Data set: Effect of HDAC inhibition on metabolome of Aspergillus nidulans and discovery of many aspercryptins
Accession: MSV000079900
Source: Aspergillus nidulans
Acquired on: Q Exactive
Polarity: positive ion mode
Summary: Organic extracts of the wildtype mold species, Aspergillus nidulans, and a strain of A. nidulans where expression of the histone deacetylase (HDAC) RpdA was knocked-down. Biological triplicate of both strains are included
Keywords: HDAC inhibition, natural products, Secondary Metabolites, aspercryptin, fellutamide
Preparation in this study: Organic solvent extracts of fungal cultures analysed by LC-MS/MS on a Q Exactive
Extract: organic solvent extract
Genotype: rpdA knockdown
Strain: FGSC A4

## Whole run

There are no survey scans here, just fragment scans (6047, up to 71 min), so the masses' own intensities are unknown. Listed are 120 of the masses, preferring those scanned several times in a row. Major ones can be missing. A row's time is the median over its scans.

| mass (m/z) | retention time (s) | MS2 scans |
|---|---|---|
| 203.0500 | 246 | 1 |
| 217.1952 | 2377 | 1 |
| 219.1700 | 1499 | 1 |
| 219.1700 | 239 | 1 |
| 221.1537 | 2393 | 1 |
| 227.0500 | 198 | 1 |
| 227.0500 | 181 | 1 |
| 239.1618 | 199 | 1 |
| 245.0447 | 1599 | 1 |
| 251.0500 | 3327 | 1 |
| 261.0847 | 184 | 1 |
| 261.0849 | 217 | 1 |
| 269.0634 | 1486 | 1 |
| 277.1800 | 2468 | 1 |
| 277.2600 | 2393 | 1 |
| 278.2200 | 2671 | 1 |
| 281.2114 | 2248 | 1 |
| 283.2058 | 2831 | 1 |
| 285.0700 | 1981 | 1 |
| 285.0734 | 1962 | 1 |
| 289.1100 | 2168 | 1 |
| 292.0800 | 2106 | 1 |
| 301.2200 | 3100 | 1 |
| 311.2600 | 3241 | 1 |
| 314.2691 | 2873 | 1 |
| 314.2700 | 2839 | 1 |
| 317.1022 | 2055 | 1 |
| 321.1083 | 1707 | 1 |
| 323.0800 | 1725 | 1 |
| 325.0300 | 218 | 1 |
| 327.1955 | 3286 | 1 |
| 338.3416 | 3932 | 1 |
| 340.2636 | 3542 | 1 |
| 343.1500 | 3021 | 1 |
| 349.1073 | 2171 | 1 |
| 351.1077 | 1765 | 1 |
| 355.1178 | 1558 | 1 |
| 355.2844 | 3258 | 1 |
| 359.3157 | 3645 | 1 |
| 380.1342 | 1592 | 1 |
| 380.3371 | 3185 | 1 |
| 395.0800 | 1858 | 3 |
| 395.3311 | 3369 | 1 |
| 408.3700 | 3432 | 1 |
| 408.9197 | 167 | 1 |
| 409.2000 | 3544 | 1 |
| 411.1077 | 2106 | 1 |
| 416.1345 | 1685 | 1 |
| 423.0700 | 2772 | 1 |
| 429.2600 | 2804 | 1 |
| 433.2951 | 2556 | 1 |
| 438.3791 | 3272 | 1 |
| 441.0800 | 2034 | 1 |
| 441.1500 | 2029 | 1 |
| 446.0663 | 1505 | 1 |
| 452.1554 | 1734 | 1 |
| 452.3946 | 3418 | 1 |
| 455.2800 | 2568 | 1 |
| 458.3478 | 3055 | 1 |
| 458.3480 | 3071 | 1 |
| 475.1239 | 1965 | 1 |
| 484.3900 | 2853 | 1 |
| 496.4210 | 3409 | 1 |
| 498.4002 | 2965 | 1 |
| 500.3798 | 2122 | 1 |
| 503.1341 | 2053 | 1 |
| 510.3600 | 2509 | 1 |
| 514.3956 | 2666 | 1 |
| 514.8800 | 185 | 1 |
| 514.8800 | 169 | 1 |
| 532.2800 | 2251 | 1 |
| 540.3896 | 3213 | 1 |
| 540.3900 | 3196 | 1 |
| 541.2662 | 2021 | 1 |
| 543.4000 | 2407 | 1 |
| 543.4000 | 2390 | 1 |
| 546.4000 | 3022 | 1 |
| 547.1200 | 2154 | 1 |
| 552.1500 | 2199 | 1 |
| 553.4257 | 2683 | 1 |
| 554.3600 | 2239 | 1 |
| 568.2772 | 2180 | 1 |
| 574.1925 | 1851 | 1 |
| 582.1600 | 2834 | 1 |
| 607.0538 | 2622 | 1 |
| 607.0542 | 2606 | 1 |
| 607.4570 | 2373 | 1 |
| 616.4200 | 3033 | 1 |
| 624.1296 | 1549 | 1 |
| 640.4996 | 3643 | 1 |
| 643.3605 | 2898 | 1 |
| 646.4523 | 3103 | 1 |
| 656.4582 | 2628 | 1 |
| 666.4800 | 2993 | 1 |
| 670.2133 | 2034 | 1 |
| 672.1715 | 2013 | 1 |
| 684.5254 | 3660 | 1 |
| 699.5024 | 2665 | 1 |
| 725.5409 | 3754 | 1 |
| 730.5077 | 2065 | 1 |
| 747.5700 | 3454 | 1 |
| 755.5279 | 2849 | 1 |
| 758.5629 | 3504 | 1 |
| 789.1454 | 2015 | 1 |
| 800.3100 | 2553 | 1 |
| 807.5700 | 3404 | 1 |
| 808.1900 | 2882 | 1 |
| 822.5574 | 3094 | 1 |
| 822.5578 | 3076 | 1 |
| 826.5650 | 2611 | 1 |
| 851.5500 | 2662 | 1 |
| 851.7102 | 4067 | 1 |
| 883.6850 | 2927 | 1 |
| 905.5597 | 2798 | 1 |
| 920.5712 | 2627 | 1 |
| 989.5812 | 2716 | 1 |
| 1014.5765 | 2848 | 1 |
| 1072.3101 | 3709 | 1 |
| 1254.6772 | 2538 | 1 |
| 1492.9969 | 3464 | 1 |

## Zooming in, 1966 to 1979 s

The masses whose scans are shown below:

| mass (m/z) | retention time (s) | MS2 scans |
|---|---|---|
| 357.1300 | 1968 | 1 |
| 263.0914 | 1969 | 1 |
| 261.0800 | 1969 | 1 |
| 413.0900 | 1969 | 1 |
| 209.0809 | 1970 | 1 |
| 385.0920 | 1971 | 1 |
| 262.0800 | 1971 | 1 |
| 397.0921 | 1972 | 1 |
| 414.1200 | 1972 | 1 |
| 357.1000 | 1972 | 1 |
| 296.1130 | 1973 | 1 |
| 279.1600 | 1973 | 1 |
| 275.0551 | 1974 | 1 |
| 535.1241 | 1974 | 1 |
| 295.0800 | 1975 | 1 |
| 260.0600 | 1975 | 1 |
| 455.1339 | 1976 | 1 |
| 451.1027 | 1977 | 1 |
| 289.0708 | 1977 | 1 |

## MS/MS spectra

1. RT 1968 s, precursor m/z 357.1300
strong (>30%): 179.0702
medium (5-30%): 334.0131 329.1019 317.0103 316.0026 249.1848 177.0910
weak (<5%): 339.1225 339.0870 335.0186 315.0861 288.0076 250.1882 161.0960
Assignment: Possibly a dimer of the ion at 179.0702. Candidate ion formulas, none certain: C13H26O9P+, score 0.24. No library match.

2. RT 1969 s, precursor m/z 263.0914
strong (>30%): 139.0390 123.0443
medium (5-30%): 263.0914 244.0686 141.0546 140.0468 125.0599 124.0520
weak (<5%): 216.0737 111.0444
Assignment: Ion C14H15O5+, likely [M+H]+ of C14H14O5; structure open. Class: Benzene and substituted derivatives.
Candidates for C14H14O5 [M+H]+, with the chance of each: 0.22 violaceol i, Cc1cc(O)c(O)c(Oc2cc(C)cc(O)c2O)c1 | 0.17 violaceol-II, Cc1cc(O)c(Oc2cc(C)cc(O)c2O)c(O)c1 | 0.05 3-(2,3-dihydroxy-6-methylphenoxy)-4-methylbenzene-1,2-diol, Cc1ccc(O)c(O)c1Oc1c(C)ccc(O)c1O | 0.03 3-(2,3-dihydroxy-4-methylphenoxy)-6-methylbenzene-1,2-diol, Cc1ccc(Oc2ccc(C)c(O)c2O)c(O)c1O | 0.53 not listed
Assigned peaks: 123.0443: C7H7O2+ (loss of C7H8O3) | 125.0599: C7H9O2+ (loss of C7H6O3) | 139.0390: C7H7O3+ (loss of C7H8O2) | 141.0546: C7H9O3+ (loss of C7H6O2) | 263.0914: C14H15O5+ precursor

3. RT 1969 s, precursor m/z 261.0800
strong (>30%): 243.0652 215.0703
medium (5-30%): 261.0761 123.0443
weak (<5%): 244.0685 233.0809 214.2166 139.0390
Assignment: Probably not a sample metabolite as such: calcium adduct ion, CaC13H17O3+.

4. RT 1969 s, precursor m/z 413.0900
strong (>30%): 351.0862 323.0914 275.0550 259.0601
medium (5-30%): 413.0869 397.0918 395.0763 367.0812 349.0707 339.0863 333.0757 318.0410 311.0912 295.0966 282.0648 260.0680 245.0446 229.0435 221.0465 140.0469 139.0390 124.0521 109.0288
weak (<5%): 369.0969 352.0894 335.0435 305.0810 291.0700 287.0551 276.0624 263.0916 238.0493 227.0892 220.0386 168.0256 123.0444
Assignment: Fragments with one fitting formula: 139.0390 C7H7O3+, 109.0288 C6H5O2+. No confident formula. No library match.

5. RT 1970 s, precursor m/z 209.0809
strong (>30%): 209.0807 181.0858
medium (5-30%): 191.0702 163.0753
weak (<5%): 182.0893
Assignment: Ion C11H13O4+, likely [M+H]+ of C11H12O4; structure open.
Assigned peaks: 163.0753: C10H11O2+ (loss of CH2O2) | 181.0858: C10H13O3+ (loss of CO) | 191.0702: C11H11O3+ (loss of H2O) | 209.0807: C11H13O4+ precursor

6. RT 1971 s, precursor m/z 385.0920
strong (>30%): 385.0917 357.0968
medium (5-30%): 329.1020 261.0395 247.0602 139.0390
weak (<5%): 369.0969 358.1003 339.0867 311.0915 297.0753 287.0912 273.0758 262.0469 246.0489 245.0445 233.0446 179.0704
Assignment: Ion C20H17O8+, likely [M+H]+ of C20H16O8; structure open.
Assigned peaks: 139.0390: C7H7O3+ | 233.0446: C12H9O5+ (loss of C8H8O3) | 245.0445: C13H9O5+ (loss of C7H8O3) | 247.0602: C13H11O5+ (loss of C7H6O3) | 261.0395: C13H9O6+ (loss of C7H8O2) | 273.0758: C15H13O5+ (loss of C5H4O3) | 329.1020: C18H17O6+ (loss of C2O2) | 339.0867: C19H15O6+ (loss of CH2O2) | 357.0968: C19H17O7+ (loss of CO) | 385.0917: C20H17O8+ precursor

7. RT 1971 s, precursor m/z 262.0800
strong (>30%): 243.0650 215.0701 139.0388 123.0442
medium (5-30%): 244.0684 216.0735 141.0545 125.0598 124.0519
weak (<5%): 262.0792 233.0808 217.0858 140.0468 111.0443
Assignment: Fragments with one fitting formula: 125.0598 C7H9O2+, 123.0442 C7H7O2+. No confident formula. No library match.

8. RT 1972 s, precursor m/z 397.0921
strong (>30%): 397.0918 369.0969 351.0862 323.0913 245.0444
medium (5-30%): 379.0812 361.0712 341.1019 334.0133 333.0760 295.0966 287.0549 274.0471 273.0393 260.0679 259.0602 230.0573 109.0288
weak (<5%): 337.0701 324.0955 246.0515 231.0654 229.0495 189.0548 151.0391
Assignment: Composition C21H17O8+; not identified further.
Assigned peaks: 109.0288: C6H5O2+ | 151.0391: C8H7O3+ | 229.0495: C13H9O4+ (loss of C8H8O4) | 231.0654: C13H11O4+ (loss of C8H6O4) | 245.0444: C13H9O5+ (loss of C8H8O3) | 259.0602: C14H11O5+ (loss of C7H6O3) | 273.0393: C14H9O6+ (loss of C7H8O2) | 287.0549: C15H11O6+ (loss of C6H6O2) | 295.0966: C18H15O4+ (loss of C3H2O4) | 323.0913: C19H15O5+ (loss of C2H2O3) | 333.0760: C20H13O5+ (loss of CH2O2 + H2O) | 341.1019: C19H17O6+ (loss of C2O2) | 351.0862: C20H15O6+ (loss of CH2O2) | 361.0712: C21H13O6+ (loss of 2 H2O) | 369.0969: C20H17O7+ (loss of CO) | 379.0812: C21H15O7+ (loss of H2O) | 397.0918: C21H17O8+ precursor

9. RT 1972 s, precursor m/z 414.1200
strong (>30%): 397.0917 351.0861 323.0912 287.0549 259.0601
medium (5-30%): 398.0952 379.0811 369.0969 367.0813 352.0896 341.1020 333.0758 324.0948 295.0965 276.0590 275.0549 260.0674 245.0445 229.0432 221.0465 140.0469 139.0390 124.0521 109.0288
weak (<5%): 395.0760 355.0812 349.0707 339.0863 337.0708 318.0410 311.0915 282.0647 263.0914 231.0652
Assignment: Ion C21H20NO8+, likely [M+NH4]+ of C21H16O8; structure open.
Candidates for C21H16O8 [M+NH4]+, with the chance of each: 0.23 CC1=CC(=O)C2(O)C(=O)C3=C(O)C(=O)C4=C(Oc5cc(C)cc(O)c5O4)C3(C)C12 | 0.16 CC1=CC(=O)C2(O)C(=O)C3=C(O)C(=O)C4=C(Oc5c(O)cc(C)cc5O4)C3(C)C12 | 0.61 not listed
Assigned peaks: 109.0288: C6H5O2+ | 139.0390: C7H7O3+ | 245.0445: C13H9O5+ (loss of C8H11NO3) | 259.0601: C14H11O5+ (loss of C7H9NO3) | 287.0549: C15H11O6+ (loss of C6H9NO2) | 295.0965: C18H15O4+ (loss of C3H5NO4) | 311.0915: C18H15O5+ (loss of C3H5NO3) | 333.0758: C20H13O5+ | 337.0708: C19H13O6+ (loss of C2H7NO2) | 339.0863: C19H15O6+ (loss of C2H5NO2) | 341.1020: C19H17O6+ (loss of C2H3NO2) | 367.0813: C20H15O7+ (loss of CH5NO) | 369.0969: C20H17O7+ (loss of CH3NO) | 379.0811: C21H15O7+ (loss of H2O + NH3) | 397.0917: C21H17O8+ (loss of NH3)

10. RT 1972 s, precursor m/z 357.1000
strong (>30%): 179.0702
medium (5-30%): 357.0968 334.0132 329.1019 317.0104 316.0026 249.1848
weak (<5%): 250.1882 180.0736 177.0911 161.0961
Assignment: Best ion formula, uncertain: C19H18ClN2O3+.
Assigned peaks: 177.0911: C11H13O2+ (loss of C8H5ClN2O) | 179.0702: C10H11O3+ (loss of C9H7ClN2)

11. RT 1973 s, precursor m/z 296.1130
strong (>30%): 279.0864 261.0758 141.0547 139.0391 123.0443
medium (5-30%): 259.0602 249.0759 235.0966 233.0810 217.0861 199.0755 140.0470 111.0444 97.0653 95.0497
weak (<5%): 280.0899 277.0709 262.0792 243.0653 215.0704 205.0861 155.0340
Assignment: Ion C14H18NO6+, likely [M+NH4]+ of C14H14O6; structure open.
Assigned peaks: 95.0497: C6H7O+ | 97.0653: C6H9O+ (loss of C8H9NO5) | 111.0444: C6H7O2+ (loss of C8H11NO4) | 123.0443: C7H7O2+ (loss of C7H11NO4) | 139.0391: C7H7O3+ (loss of C7H11NO3) | 141.0547: C7H9O3+ (loss of C7H9NO3) | 155.0340: C7H7O4+ (loss of C7H11NO2) | 199.0755: C13H11O2+ | 215.0704: C13H11O3+ | 217.0861: C13H13O3+ (loss of CH5NO3) | 233.0810: C13H13O4+ (loss of CH5NO2) | 235.0966: C13H15O4+ (loss of CH3NO2) | 249.0759: C13H13O5+ (loss of CH5NO) | 261.0758: C14H13O5+ (loss of H2O + NH3) | 279.0864: C14H15O6+ (loss of NH3)

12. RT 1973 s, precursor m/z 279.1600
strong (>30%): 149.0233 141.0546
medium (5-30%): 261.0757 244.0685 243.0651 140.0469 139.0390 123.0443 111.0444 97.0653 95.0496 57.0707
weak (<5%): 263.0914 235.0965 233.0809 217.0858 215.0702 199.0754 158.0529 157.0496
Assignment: Ion C16H23O4+, likely [M+H]+ of C16H22O4; structure open.
Candidates for C16H22O4 [M+H]+, with the chance of each: 0.10 Dibutyl terephthalate, CCCCOC(=O)c1ccc(C(=O)OCCCC)cc1 | 0.04 dibutyl benzene-1,3-dicarboxylate, CCCCOC(=O)c1cccc(C(=O)OCCCC)c1 | 0.86 not listed
Assigned peaks: 57.0707: C4H9+ | 95.0496: C6H7O+ (loss of C10H16O3) | 97.0653: C6H9O+ (loss of C10H14O3) | 111.0444: C6H7O2+ (loss of C10H16O2) | 123.0443: C7H7O2+ (loss of C9H16O2) | 139.0390: C7H7O3+ (loss of C9H16O) | 141.0546: C7H9O3+ (loss of C9H14O) | 149.0233: C8H5O3+ (loss of C8H18O)

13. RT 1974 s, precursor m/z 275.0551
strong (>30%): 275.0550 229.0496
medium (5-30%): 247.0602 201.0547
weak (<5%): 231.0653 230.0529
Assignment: Composition C14H11O6+; not identified further.
Assigned peaks: 201.0547: C12H9O3+ (loss of C2H2O3) | 229.0496: C13H9O4+ (loss of CH2O2) | 231.0653: C13H11O4+ (loss of CO2) | 247.0602: C13H11O5+ (loss of CO) | 275.0550: C14H11O6+ precursor

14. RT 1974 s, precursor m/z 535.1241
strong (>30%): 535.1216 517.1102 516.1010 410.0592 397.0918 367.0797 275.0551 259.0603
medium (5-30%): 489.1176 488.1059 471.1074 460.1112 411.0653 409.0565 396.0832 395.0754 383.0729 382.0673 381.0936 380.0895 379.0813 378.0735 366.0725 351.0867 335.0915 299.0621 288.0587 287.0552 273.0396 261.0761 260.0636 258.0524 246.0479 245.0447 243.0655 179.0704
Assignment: Ion C28H23O11+, likely [M+H]+ of C28H22O11; structure open.
Assigned peaks: 179.0704: C10H11O3+ | 243.0655: C14H11O4+ | 245.0447: C13H9O5+ | 258.0524: C14H10O5+• | 259.0603: C14H11O5+ | 261.0761: C14H13O5+ | 273.0396: C14H9O6+ | 275.0551: C14H11O6+ | 287.0552: C15H11O6+ | 335.0915: C20H15O5+ | 351.0867: C20H15O6+ (loss of C8H8O5) | 378.0735: C21H14O7+• | 379.0813: C21H15O7+ (loss of C7H8O4) | 380.0895: C21H16O7+• | 397.0918: C21H17O8+ (loss of C7H6O3) | 409.0565: C21H13O9+ (loss of C7H10O2) | 471.1074: C27H19O8+ (loss of CH2O2 + H2O) | 535.1216: C28H23O11+ precursor

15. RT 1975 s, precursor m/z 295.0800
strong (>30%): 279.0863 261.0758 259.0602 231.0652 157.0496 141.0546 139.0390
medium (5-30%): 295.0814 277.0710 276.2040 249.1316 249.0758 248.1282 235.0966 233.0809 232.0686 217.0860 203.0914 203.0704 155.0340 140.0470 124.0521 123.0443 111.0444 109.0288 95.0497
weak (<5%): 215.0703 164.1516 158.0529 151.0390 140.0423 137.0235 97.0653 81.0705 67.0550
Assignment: Best ion formula, uncertain: C14H15O7+.
Assigned peaks: 95.0497: C6H7O+ | 109.0288: C6H5O2+ (loss of C8H10O5) | 111.0444: C6H7O2+ (loss of C8H8O5) | 123.0443: C7H7O2+ (loss of C7H8O5) | 137.0235: C7H5O3+ (loss of C7H10O4) | 139.0390: C7H7O3+ (loss of C7H8O4) | 141.0546: C7H9O3+ (loss of C7H6O4) | 151.0390: C8H7O3+ (loss of C6H8O4) | 155.0340: C7H7O4+ (loss of C7H8O3) | 157.0496: C7H9O4+ (loss of C7H6O3) | 203.0704: C12H11O3+ (loss of C2H4O4) | 217.0860: C13H13O3+ (loss of CH2O4) | 231.0652: C13H11O4+ (loss of CH2O2 + H2O) | 233.0809: C13H13O4+ (loss of CH2O3) | 249.0758: C13H13O5+ (loss of CH2O2) | 259.0602: C14H11O5+ (loss of 2 H2O) | 277.0710: C14H13O6+ (loss of H2O) | 295.0814: C14H15O7+ precursor

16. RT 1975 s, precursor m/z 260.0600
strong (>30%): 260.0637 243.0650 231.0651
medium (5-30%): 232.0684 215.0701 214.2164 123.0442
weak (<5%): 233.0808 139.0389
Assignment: Reads as metal adduct ion.

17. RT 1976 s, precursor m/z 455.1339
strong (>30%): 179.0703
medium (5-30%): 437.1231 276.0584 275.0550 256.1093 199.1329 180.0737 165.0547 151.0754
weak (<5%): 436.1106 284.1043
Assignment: Composition C24H23O9+; not identified further.
Assigned peaks: 151.0754: C9H11O2+ | 165.0547: C9H9O3+ | 179.0703: C10H11O3+ | 256.1093: C16H16O3+• | 275.0550: C14H11O6+ (loss of C10H12O3) | 437.1231: C24H21O8+ (loss of H2O)

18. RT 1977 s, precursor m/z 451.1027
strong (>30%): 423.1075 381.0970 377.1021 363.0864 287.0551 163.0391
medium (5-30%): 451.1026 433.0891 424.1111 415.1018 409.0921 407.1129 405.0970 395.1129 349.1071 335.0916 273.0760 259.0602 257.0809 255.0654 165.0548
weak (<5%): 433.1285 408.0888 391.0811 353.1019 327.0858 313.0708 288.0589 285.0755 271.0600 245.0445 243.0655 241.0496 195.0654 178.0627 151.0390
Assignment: Composition C24H19O9+; not identified further.
Assigned peaks: 151.0390: C8H7O3+ | 163.0391: C9H7O3+ | 165.0548: C9H9O3+ | 195.0654: C10H11O4+ | 243.0655: C14H11O4+ | 255.0654: C15H11O4+ (loss of C9H8O5) | 257.0809: C15H13O4+ (loss of C9H6O5) | 259.0602: C14H11O5+ (loss of C10H8O4) | 271.0600: C15H11O5+ (loss of C9H8O4) | 273.0760: C15H13O5+ (loss of C9H6O4) | 287.0551: C15H11O6+ (loss of C9H8O3) | 335.0916: C20H15O5+ (loss of C4H4O4) | 349.1071: C21H17O5+ (loss of C3H2O4) | 363.0864: C21H15O6+ (loss of C3H4O3) | 377.1021: C22H17O6+ (loss of C2H2O3) | 381.0970: C21H17O7+ (loss of C3H2O2) | 391.0811: C22H15O7+ (loss of C2H4O2) | 395.1129: C22H19O7+ (loss of C2O2) | 405.0970: C23H17O7+ (loss of CH2O2) | 407.1129: C23H19O7+ (loss of CO2) | 409.0921: C22H17O8+ (loss of C2H2O) | 423.1075: C23H19O8+ (loss of CO) | 451.1026: C24H19O9+ precursor

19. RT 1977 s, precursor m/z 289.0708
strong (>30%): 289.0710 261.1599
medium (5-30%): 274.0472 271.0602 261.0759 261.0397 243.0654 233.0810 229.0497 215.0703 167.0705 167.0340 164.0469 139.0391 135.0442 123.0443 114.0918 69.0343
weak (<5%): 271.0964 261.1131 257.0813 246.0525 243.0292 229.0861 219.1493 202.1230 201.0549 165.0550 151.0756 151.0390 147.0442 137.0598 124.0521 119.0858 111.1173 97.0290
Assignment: Ion C15H13O6+, likely [M+H]+ of C15H12O6; structure open.
Assigned peaks: 69.0343: C4H5O+ | 97.0290: C5H5O2+ (loss of C10H8O4) | 123.0443: C7H7O2+ (loss of C8H6O4) | 135.0442: C8H7O2+ (loss of C7H6O4) | 137.0598: C8H9O2+ (loss of C7H4O4) | 139.0391: C7H7O3+ (loss of C8H6O3) | 147.0442: C9H7O2+ (loss of C6H6O4) | 151.0390: C8H7O3+ (loss of C7H6O3) | 164.0469: C9H8O3+• | 165.0550: C9H9O3+ (loss of C6H4O3) | 167.0340: C8H7O4+ (loss of C7H6O2) | 201.0549: C12H9O3+ (loss of C3H4O3) | 215.0703: C13H11O3+ (loss of C2H2O3) | 229.0497: C13H9O4+ (loss of C2H4O2) | 233.0810: C13H13O4+ (loss of C2O2) | 243.0292: C13H7O5+ (loss of C2H6O) | 243.0654: C14H11O4+ (loss of CH2O2) | 261.0397: C13H9O6+ (loss of C2H4) | 261.0759: C14H13O5+ (loss of CO) | 271.0602: C15H11O5+ (loss of H2O) | 274.0472: C14H10O6+• | 289.0710: C15H13O6+ precursor

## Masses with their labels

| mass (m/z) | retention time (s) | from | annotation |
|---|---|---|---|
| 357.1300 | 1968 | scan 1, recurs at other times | unknown (perhaps background, or a peak's tail) |
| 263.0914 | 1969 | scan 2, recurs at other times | probably C14H14O5 [M+H]+ (perhaps background, or a peak's tail) |
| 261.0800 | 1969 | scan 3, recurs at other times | probably a calcium adduct ion (perhaps background, or a peak's tail) |
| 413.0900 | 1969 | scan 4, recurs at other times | unknown (perhaps background, or a peak's tail) |
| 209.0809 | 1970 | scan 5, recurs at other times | probably C11H12O4 [M+H]+ (perhaps background, or a peak's tail) |
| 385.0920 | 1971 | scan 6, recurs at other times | probably C20H16O8 [M+H]+ (perhaps background, or a peak's tail) |
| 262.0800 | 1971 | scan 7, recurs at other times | unknown (perhaps background, or a peak's tail) |
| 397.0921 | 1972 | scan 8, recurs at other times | C21H17O8+ (perhaps background, or a peak's tail) |
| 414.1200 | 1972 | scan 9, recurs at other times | probably C21H16O8 [M+NH4]+ (perhaps background, or a peak's tail) |
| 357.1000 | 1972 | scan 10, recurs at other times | tentatively C19H18ClN2O3+ (perhaps background, or a peak's tail) |
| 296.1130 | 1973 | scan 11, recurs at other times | probably C14H14O6 [M+NH4]+ (perhaps background, or a peak's tail) |
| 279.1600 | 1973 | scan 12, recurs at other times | probably C16H22O4 [M+H]+ (perhaps background, or a peak's tail) |
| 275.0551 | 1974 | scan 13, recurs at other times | C14H11O6+ (perhaps background, or a peak's tail) |
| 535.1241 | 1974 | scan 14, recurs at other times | probably C28H22O11 [M+H]+ (perhaps background, or a peak's tail) |
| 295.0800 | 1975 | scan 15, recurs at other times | tentatively C14H15O7+ (perhaps background, or a peak's tail) |
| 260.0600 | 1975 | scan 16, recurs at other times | probably a metal adduct ion (perhaps background, or a peak's tail) |
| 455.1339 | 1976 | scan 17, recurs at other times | C24H23O9+ (perhaps background, or a peak's tail) |
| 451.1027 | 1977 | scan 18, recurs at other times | C24H19O9+ (perhaps background, or a peak's tail) |
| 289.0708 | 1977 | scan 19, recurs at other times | probably C15H12O6 [M+H]+ (perhaps background, or a peak's tail) |